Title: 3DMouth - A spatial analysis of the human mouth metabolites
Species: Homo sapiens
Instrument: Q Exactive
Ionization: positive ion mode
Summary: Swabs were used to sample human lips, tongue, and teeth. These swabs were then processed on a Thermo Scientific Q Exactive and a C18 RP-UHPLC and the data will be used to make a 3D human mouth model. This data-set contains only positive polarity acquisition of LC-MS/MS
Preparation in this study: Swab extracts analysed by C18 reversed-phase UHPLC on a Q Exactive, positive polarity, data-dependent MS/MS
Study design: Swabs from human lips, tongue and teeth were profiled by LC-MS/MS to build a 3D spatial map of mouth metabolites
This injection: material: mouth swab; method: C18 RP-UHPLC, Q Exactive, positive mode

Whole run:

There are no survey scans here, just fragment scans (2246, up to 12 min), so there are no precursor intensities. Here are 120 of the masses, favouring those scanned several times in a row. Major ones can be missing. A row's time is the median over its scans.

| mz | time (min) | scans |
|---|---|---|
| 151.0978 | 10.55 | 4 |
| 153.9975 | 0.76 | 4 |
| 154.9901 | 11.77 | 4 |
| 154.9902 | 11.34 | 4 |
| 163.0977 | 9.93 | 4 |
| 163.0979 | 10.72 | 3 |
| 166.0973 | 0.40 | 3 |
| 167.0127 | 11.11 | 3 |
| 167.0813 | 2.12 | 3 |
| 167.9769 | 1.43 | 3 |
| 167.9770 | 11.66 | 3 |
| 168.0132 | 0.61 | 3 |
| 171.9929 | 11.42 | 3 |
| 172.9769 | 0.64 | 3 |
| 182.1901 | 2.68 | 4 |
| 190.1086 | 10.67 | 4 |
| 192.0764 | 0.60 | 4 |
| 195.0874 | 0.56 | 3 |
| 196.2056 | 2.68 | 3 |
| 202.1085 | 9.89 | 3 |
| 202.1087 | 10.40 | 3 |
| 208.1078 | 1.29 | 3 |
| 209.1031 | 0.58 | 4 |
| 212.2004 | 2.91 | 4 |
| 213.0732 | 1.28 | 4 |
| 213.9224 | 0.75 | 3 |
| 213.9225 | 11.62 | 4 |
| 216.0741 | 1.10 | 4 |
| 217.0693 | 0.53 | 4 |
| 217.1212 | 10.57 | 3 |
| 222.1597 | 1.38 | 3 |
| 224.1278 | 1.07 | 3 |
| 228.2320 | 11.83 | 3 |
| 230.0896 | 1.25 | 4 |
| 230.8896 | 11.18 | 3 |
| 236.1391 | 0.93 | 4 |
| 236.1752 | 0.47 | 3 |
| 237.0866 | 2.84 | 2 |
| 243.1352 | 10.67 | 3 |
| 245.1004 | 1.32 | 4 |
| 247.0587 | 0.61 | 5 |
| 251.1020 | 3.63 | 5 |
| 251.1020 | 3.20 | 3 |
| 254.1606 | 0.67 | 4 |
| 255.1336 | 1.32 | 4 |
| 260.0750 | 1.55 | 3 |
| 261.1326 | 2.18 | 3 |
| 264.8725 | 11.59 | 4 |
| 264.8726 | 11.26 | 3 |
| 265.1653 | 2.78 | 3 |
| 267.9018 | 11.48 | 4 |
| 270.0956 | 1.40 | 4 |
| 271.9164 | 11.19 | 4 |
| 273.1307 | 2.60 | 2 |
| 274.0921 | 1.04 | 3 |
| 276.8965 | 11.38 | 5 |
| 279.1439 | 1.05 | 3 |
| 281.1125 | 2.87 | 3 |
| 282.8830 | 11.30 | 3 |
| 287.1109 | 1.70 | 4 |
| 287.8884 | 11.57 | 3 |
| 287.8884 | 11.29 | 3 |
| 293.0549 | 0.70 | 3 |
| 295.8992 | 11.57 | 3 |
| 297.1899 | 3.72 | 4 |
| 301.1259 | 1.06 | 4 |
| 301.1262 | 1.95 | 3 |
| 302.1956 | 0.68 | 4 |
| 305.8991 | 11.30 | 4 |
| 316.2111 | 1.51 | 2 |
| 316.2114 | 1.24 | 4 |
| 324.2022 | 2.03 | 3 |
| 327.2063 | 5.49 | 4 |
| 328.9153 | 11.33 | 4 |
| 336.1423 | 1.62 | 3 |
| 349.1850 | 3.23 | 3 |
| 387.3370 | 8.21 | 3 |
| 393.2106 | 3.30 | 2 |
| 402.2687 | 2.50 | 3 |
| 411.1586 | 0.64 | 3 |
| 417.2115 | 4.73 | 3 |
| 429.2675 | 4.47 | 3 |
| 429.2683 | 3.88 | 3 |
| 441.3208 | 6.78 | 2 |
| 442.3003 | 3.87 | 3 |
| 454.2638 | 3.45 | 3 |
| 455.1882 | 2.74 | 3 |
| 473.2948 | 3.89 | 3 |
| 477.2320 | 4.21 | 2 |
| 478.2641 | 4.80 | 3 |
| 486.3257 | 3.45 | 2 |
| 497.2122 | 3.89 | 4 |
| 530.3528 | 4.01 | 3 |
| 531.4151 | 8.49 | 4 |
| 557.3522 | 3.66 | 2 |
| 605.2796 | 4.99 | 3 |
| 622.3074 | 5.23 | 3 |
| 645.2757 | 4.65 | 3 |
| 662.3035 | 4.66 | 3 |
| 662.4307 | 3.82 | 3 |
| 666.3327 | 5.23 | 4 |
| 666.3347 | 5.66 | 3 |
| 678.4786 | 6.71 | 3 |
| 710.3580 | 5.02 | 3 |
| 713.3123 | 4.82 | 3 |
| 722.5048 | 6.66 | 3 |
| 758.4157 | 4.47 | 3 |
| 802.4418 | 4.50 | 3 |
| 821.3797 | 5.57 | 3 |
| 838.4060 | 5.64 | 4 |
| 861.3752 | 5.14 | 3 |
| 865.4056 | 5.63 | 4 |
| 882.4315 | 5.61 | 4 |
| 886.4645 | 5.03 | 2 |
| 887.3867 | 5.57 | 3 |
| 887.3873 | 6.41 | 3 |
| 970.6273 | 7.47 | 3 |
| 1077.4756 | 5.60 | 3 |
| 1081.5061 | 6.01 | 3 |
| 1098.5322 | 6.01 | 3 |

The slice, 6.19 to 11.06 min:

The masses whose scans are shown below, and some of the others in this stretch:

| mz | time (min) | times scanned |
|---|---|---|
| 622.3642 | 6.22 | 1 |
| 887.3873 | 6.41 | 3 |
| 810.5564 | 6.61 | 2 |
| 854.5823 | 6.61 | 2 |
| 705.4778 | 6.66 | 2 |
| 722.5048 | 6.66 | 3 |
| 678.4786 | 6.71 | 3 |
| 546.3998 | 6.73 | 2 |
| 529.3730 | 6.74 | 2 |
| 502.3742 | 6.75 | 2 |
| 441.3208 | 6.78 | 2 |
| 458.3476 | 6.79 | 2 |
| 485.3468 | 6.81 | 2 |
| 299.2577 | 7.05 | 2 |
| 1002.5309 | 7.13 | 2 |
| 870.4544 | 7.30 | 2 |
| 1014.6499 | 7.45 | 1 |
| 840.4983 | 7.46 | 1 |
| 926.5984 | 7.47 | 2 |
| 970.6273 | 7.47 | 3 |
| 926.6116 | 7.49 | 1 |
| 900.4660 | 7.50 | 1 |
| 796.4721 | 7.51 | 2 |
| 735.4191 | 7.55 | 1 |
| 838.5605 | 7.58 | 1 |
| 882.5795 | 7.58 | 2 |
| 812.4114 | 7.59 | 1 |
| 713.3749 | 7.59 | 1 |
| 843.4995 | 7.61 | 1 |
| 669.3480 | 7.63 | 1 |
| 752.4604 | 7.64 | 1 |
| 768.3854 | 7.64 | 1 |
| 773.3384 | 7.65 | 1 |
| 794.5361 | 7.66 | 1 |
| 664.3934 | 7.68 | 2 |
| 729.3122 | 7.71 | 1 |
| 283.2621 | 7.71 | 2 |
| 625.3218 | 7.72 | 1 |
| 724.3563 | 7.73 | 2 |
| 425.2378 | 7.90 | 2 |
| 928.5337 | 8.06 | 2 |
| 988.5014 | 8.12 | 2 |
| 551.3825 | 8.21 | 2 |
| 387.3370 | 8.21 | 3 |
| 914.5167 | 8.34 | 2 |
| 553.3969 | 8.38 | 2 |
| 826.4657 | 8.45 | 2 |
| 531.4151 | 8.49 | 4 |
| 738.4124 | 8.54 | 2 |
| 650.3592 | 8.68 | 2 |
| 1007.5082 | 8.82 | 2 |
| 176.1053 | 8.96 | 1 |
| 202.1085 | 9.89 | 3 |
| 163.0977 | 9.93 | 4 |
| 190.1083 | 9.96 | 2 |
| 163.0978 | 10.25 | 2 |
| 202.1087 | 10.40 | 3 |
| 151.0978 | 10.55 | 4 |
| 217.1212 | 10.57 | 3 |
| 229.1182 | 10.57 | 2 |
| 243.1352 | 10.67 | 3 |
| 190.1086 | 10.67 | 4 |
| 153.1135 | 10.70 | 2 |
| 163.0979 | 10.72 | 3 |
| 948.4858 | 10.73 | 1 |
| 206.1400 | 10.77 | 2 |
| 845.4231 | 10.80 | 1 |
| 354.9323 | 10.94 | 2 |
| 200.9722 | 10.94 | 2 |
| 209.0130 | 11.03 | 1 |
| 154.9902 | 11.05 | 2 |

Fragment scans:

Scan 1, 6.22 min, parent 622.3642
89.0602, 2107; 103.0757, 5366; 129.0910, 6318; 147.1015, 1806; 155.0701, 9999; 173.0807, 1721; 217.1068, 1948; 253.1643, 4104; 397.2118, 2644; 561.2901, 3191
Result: Tentative composition C26H56NO15+. The call may need more than this one scan.
Assigned peaks:
  89.0602 C4H9O2+
  103.0757 C5H11O2+
  129.0910 C7H13O2+
  147.1015 C7H15O3+
  173.0807 C8H13O4+
  217.1068 C10H17O5+
  253.1643 C11H25O6+

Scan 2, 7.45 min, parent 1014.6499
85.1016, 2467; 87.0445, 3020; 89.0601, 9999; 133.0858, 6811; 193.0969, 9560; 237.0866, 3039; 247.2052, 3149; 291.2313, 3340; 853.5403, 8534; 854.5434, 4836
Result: Fragments with one fitting formula: 89.0601 C4H9O2+, 87.0445 C4H7O2+, 85.1016 C6H13+. Commonly read as 89.0601 (polyethylene glycol unit), though other structures fit.

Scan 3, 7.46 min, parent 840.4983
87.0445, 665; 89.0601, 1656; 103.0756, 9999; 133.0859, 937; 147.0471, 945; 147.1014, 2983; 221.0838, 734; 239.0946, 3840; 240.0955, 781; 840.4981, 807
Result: Fragments with one fitting formula: 89.0601 C4H9O2+, 87.0445 C4H7O2+. Commonly read as 89.0601 (polyethylene glycol unit), though other structures fit.

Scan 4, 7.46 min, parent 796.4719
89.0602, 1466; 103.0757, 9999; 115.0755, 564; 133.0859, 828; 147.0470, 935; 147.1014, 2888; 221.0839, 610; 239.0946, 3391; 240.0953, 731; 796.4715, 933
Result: Fragments with one fitting formula: 89.0602 C4H9O2+.

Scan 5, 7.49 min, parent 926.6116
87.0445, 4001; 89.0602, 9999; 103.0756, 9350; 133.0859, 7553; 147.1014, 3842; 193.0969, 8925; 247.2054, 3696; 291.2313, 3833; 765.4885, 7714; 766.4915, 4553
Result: Fragments with one fitting formula: 89.0602 C4H9O2+, 87.0445 C4H7O2+. Commonly read as 89.0602 (polyethylene glycol unit), though other structures fit.

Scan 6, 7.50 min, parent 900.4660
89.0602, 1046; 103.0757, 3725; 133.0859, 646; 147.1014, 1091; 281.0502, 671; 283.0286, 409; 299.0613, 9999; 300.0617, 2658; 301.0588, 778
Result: Reads as siloxane background ion.

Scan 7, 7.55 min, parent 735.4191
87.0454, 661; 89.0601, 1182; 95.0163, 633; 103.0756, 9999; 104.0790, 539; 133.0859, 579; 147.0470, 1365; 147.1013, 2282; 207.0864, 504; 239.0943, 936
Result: Fragments with one fitting formula: 89.0601 C4H9O2+, 87.0454 C4H7O2+.

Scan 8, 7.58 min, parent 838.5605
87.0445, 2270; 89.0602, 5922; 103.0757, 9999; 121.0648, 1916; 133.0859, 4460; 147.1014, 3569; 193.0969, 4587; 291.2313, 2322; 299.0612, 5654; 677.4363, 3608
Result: Tentative composition C42H80NO15+. This scan alone may not settle the call.
Assigned peaks:
  87.0445 C4H7O2+
  89.0602 C4H9O2+
  103.0757 C5H11O2+
  121.0648 C8H9O+
  147.1014 C7H15O3+
  291.2313 C19H31O2+
  299.0612 C9H15O11+
  677.4363 C31H65O15+

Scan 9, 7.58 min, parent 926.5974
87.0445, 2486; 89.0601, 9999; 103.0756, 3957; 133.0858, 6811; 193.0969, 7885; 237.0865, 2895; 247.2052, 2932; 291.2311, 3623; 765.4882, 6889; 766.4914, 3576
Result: Fragments with one fitting formula: 89.0601 C4H9O2+, 87.0445 C4H7O2+. Commonly read as 89.0601 (polyethylene glycol unit), though other structures fit.

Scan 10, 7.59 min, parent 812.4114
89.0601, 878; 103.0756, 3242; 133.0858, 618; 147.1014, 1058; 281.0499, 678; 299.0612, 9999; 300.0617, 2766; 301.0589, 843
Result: Reads as siloxane background ion.

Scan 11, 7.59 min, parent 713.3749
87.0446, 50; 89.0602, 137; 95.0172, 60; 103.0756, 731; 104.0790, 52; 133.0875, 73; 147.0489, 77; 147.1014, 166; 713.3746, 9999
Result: Fragments with one fitting formula: 89.0602 C4H9O2+, 87.0446 C4H7O2+. Commonly read as 89.0602 (polyethylene glycol unit), though other structures fit.

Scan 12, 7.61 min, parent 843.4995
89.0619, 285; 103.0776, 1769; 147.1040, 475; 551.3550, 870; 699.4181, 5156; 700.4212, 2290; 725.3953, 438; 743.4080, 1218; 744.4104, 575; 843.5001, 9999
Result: Tentative composition C42H76NaO15+. This ion alone may not settle the call.

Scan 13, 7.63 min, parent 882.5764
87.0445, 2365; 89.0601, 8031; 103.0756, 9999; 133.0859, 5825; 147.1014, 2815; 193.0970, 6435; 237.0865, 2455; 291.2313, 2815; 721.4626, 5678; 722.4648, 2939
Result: Tentative composition C44H84NO16+.
Assigned peaks:
  87.0445 C4H7O2+
  89.0601 C4H9O2+
  103.0756 C5H11O2+
  147.1014 C7H15O3+
  291.2313 C19H31O2+
  721.4626 C33H69O16+
  722.4648 C36H68NO13+

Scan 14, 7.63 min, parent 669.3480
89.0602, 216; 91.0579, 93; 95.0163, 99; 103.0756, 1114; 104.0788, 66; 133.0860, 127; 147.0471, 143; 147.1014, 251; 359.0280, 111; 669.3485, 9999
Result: Tentative composition C29H58KO14+.
Assigned peaks:
  89.0602 C4H9O2+
  103.0756 C5H11O2+
  147.1014 C7H15O3+
  669.3485 C29H58KO14+ (precursor)
Structure candidates for C29H58O14 [M+K]+, most likely first:
  COCCOCCOCCOCCOCCOCCOCCOCCOCCOCCOCCOCC(=O)OC(C)(C)C: 0.07
  C=COCCOCCOCCOCCOCCOCCOCCOCCOCCOCCOCCOCCOCCOC: 0.07
  COCCOCCOCCOCCOCCOCCOCCOCCOCCOCCOCCOCCOC(=O)C(C)C: 0.03
  something else: 0.83

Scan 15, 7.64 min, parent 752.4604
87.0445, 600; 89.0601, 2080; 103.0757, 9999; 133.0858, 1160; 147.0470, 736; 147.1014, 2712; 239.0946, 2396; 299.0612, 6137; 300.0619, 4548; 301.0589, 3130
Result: Fragments with one fitting formula: 89.0601 C4H9O2+, 87.0445 C4H7O2+. Commonly read as 89.0601 (polyethylene glycol unit), though other structures fit.

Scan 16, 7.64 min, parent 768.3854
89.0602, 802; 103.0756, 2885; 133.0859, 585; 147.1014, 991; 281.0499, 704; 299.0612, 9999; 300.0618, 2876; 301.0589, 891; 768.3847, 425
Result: Reads as siloxane background ion.

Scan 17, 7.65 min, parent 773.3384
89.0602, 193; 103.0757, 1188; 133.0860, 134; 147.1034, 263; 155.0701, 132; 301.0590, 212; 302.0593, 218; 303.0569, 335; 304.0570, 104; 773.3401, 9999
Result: Fragments with one fitting formula: 89.0602 C4H9O2+. Commonly read as 89.0602 (polyethylene glycol unit), though other structures fit.

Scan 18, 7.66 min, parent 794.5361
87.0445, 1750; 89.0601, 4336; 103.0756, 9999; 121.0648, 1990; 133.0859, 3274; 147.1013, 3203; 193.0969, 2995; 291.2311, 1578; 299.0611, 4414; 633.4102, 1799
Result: Tentative composition C40H72N7O9+. The call may need more than this one scan.
Assigned peaks:
  87.0445 C4H7O2+
  103.0756 C5H11O2+
  121.0648 C8H9O+
  147.1013 C7H15O3+
  193.0969 C10H13N2O2+
  633.4102 C35H57N2O8+
Structure candidates for C40H71N7O9 [M+H]+, most likely first:
  Taxlllaid C, CC(C)CCC(=O)NC1C(=O)NC(C)C(=O)NC(CC(C)C)C(=O)NC(CC(C)C)C(=O)NC(CC(C)C)C(=O)NC(CC(C)C)C(=O)NC(C)C(=O)OC1C: 0.13
  something else: 0.87

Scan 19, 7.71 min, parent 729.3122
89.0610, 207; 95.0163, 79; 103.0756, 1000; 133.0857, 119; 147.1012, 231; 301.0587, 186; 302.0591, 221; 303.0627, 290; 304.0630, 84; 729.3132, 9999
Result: Fragments with one fitting formula: 89.0610 C4H9O2+. Commonly read as 89.0610 (polyethylene glycol unit), though other structures fit. Ranked ion formulas (unconfirmed): C33H54NaO14S+ 0.10.

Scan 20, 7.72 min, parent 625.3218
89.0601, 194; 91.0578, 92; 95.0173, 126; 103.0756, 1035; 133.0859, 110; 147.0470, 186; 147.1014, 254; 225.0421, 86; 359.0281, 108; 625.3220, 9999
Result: Fragments with one fitting formula: 89.0601 C4H9O2+. Commonly read as 89.0601 (polyethylene glycol unit), though other structures fit.

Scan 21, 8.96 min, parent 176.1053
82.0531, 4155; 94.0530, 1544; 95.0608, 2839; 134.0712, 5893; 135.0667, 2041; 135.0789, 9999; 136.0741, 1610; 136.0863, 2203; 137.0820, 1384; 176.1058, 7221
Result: Tentative composition C11H14NO+. This scan alone may not settle the call.

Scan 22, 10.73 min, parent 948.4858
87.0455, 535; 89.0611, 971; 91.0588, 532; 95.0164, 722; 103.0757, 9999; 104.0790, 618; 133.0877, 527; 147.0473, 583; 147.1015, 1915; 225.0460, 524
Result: Fragments with one fitting formula: 89.0611 C4H9O2+, 87.0455 C4H7O2+.

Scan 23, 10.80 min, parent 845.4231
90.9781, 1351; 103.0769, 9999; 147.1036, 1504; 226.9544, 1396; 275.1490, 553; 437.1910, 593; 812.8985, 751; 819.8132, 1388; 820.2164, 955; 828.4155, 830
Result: Fragments with one fitting formula: 103.0769 C5H11O2+.

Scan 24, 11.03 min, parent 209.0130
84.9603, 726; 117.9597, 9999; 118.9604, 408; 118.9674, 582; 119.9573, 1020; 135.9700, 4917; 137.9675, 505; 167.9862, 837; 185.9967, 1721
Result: Reads as inorganic or metal-containing ion.

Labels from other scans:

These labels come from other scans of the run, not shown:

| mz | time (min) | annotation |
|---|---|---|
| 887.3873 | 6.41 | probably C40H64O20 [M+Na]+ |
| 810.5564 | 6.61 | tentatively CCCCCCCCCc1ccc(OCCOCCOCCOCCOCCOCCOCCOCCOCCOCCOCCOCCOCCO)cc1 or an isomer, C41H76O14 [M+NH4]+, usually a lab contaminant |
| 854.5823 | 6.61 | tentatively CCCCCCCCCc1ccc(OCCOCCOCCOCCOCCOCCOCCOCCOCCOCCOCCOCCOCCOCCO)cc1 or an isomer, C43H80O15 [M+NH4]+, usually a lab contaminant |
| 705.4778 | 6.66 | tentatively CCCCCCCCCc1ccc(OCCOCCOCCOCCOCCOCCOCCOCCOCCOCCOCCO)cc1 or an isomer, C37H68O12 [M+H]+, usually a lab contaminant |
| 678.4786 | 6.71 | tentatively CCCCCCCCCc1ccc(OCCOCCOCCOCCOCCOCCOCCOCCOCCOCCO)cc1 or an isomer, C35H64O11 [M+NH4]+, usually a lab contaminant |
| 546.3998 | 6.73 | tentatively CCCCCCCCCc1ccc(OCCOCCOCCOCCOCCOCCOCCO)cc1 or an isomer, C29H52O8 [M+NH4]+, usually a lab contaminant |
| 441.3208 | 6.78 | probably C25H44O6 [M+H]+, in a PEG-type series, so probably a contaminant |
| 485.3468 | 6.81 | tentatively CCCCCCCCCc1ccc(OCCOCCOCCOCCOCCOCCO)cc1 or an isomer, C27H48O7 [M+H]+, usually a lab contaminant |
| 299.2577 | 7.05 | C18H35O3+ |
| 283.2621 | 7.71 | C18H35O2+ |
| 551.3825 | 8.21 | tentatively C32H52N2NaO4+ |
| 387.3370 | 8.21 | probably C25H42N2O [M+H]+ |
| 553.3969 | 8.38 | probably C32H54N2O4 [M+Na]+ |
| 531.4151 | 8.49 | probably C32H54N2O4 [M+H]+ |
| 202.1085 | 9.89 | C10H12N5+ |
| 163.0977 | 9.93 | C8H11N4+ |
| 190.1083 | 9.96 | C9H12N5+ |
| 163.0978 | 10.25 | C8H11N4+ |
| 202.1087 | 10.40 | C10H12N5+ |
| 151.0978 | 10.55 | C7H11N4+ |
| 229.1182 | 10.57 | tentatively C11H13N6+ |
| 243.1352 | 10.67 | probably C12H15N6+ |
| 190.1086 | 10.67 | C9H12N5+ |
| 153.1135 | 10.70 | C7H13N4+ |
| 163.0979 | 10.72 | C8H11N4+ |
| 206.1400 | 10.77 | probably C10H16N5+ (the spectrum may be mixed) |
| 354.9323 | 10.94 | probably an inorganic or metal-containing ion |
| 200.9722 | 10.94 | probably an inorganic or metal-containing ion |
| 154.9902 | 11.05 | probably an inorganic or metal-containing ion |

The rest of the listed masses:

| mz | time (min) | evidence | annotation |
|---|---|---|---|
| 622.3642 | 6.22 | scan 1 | tentatively C26H56NO15+ |
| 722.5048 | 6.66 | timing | probably [M+NH4]+ of the molecule that gives 705.4778 (C37H68O12), usually a lab contaminant |
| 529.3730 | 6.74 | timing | probably [M+H]+ of the molecule that gives 546.3998 (tentatively CCCCCCCCCc1ccc(OCCOCCOCCOCCOCCOCCOCCO)cc1 or an isomer), usually a lab contaminant |
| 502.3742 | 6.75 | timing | probably [M+NH4]+ of the molecule that gives 485.3468 (tentatively CCCCCCCCCc1ccc(OCCOCCOCCOCCOCCOCCO)cc1 or an isomer), usually a lab contaminant |
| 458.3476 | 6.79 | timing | probably [M+NH4]+ of the molecule that gives 441.3208 (C25H44O6), in a PEG-type series, so probably a contaminant |
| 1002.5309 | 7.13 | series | likely a PEG-type polymer or detergent, in a series 44.026 Da apart in neutral mass |
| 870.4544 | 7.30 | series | likely a PEG-type polymer or detergent, in a series 44.026 Da apart in neutral mass |
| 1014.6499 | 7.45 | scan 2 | not assigned |
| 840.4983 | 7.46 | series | likely a PEG-type polymer or detergent, in a series 44.026 Da apart in neutral mass |
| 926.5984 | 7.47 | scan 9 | not assigned |
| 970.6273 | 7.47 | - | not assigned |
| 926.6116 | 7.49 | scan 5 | not assigned |
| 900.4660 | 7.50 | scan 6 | probably a siloxane background ion |
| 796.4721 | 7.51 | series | likely a PEG-type polymer or detergent, in a series 44.026 Da apart in neutral mass |
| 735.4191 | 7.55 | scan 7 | not assigned |
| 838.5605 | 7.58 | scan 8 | tentatively C42H80NO15+ |
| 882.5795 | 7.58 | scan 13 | tentatively C44H84NO16+ |
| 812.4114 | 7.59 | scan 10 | probably a siloxane background ion |
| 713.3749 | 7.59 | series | likely a PEG-type polymer or detergent, in a series 44.026 Da apart in neutral mass |
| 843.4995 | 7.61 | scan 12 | tentatively C42H76NaO15+ |
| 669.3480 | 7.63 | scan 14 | tentatively C29H58KO14+, in a PEG-type series, so probably a contaminant |
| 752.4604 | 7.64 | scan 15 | not assigned |
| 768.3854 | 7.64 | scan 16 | probably a siloxane background ion |
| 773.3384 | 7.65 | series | likely a PEG-type polymer or detergent, in a series 44.026 Da apart in neutral mass |
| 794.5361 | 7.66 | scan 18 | tentatively C40H72N7O9+ |
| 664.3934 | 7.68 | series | likely a PEG-type polymer or detergent, in a series 44.026 Da apart in neutral mass |
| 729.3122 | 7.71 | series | likely a PEG-type polymer or detergent, in a series 44.026 Da apart in neutral mass |
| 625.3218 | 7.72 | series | likely a PEG-type polymer or detergent, in a series 44.026 Da apart in neutral mass |
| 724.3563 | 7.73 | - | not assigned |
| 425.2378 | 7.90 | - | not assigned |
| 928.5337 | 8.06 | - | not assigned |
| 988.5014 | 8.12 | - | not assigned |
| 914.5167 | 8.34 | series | likely a PEG-type polymer or detergent, in a series 44.026 Da apart in neutral mass |
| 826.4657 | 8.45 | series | likely a PEG-type polymer or detergent, in a series 44.026 Da apart in neutral mass |
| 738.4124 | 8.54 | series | likely a PEG-type polymer or detergent, in a series 44.026 Da apart in neutral mass |
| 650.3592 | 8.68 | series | likely a PEG-type polymer or detergent, in a series 44.026 Da apart in neutral mass |
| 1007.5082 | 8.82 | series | likely a PEG-type polymer or detergent, in a series 44.026 Da apart in neutral mass |
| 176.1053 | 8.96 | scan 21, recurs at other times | tentatively C11H14NO+ (perhaps background, or a peak's tail) |
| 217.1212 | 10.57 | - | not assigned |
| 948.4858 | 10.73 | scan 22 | not assigned |
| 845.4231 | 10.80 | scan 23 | not assigned |
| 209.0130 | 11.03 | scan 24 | probably an inorganic or metal-containing ion |

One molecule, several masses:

- At 6.66 min, 2 masses probably come from one molecule, tentatively CCCCCCCCCc1ccc(OCCOCCOCCOCCOCCOCCOCCOCCOCCOCCOCCO)cc1 or an isomer (C37H68O12), usually a lab contaminant: 705.4778 [M+H]+ and 722.5048 [M+NH4]+.
- At 6.73 min, 2 masses probably come from one molecule, tentatively CCCCCCCCCc1ccc(OCCOCCOCCOCCOCCOCCOCCO)cc1 or an isomer (C29H52O8), usually a lab contaminant: 546.3998 [M+NH4]+ and 529.3730 [M+H]+.
- At 6.78 min, 2 masses probably come from one molecule, C25H44O6, in a PEG-type series, so probably a contaminant: 441.3208 [M+H]+ and 458.3476 [M+NH4]+.
- At 6.81 min, 2 masses probably come from one molecule, tentatively CCCCCCCCCc1ccc(OCCOCCOCCOCCOCCOCCO)cc1 or an isomer (C27H48O7), usually a lab contaminant: 485.3468 [M+H]+ and 502.3742 [M+NH4]+.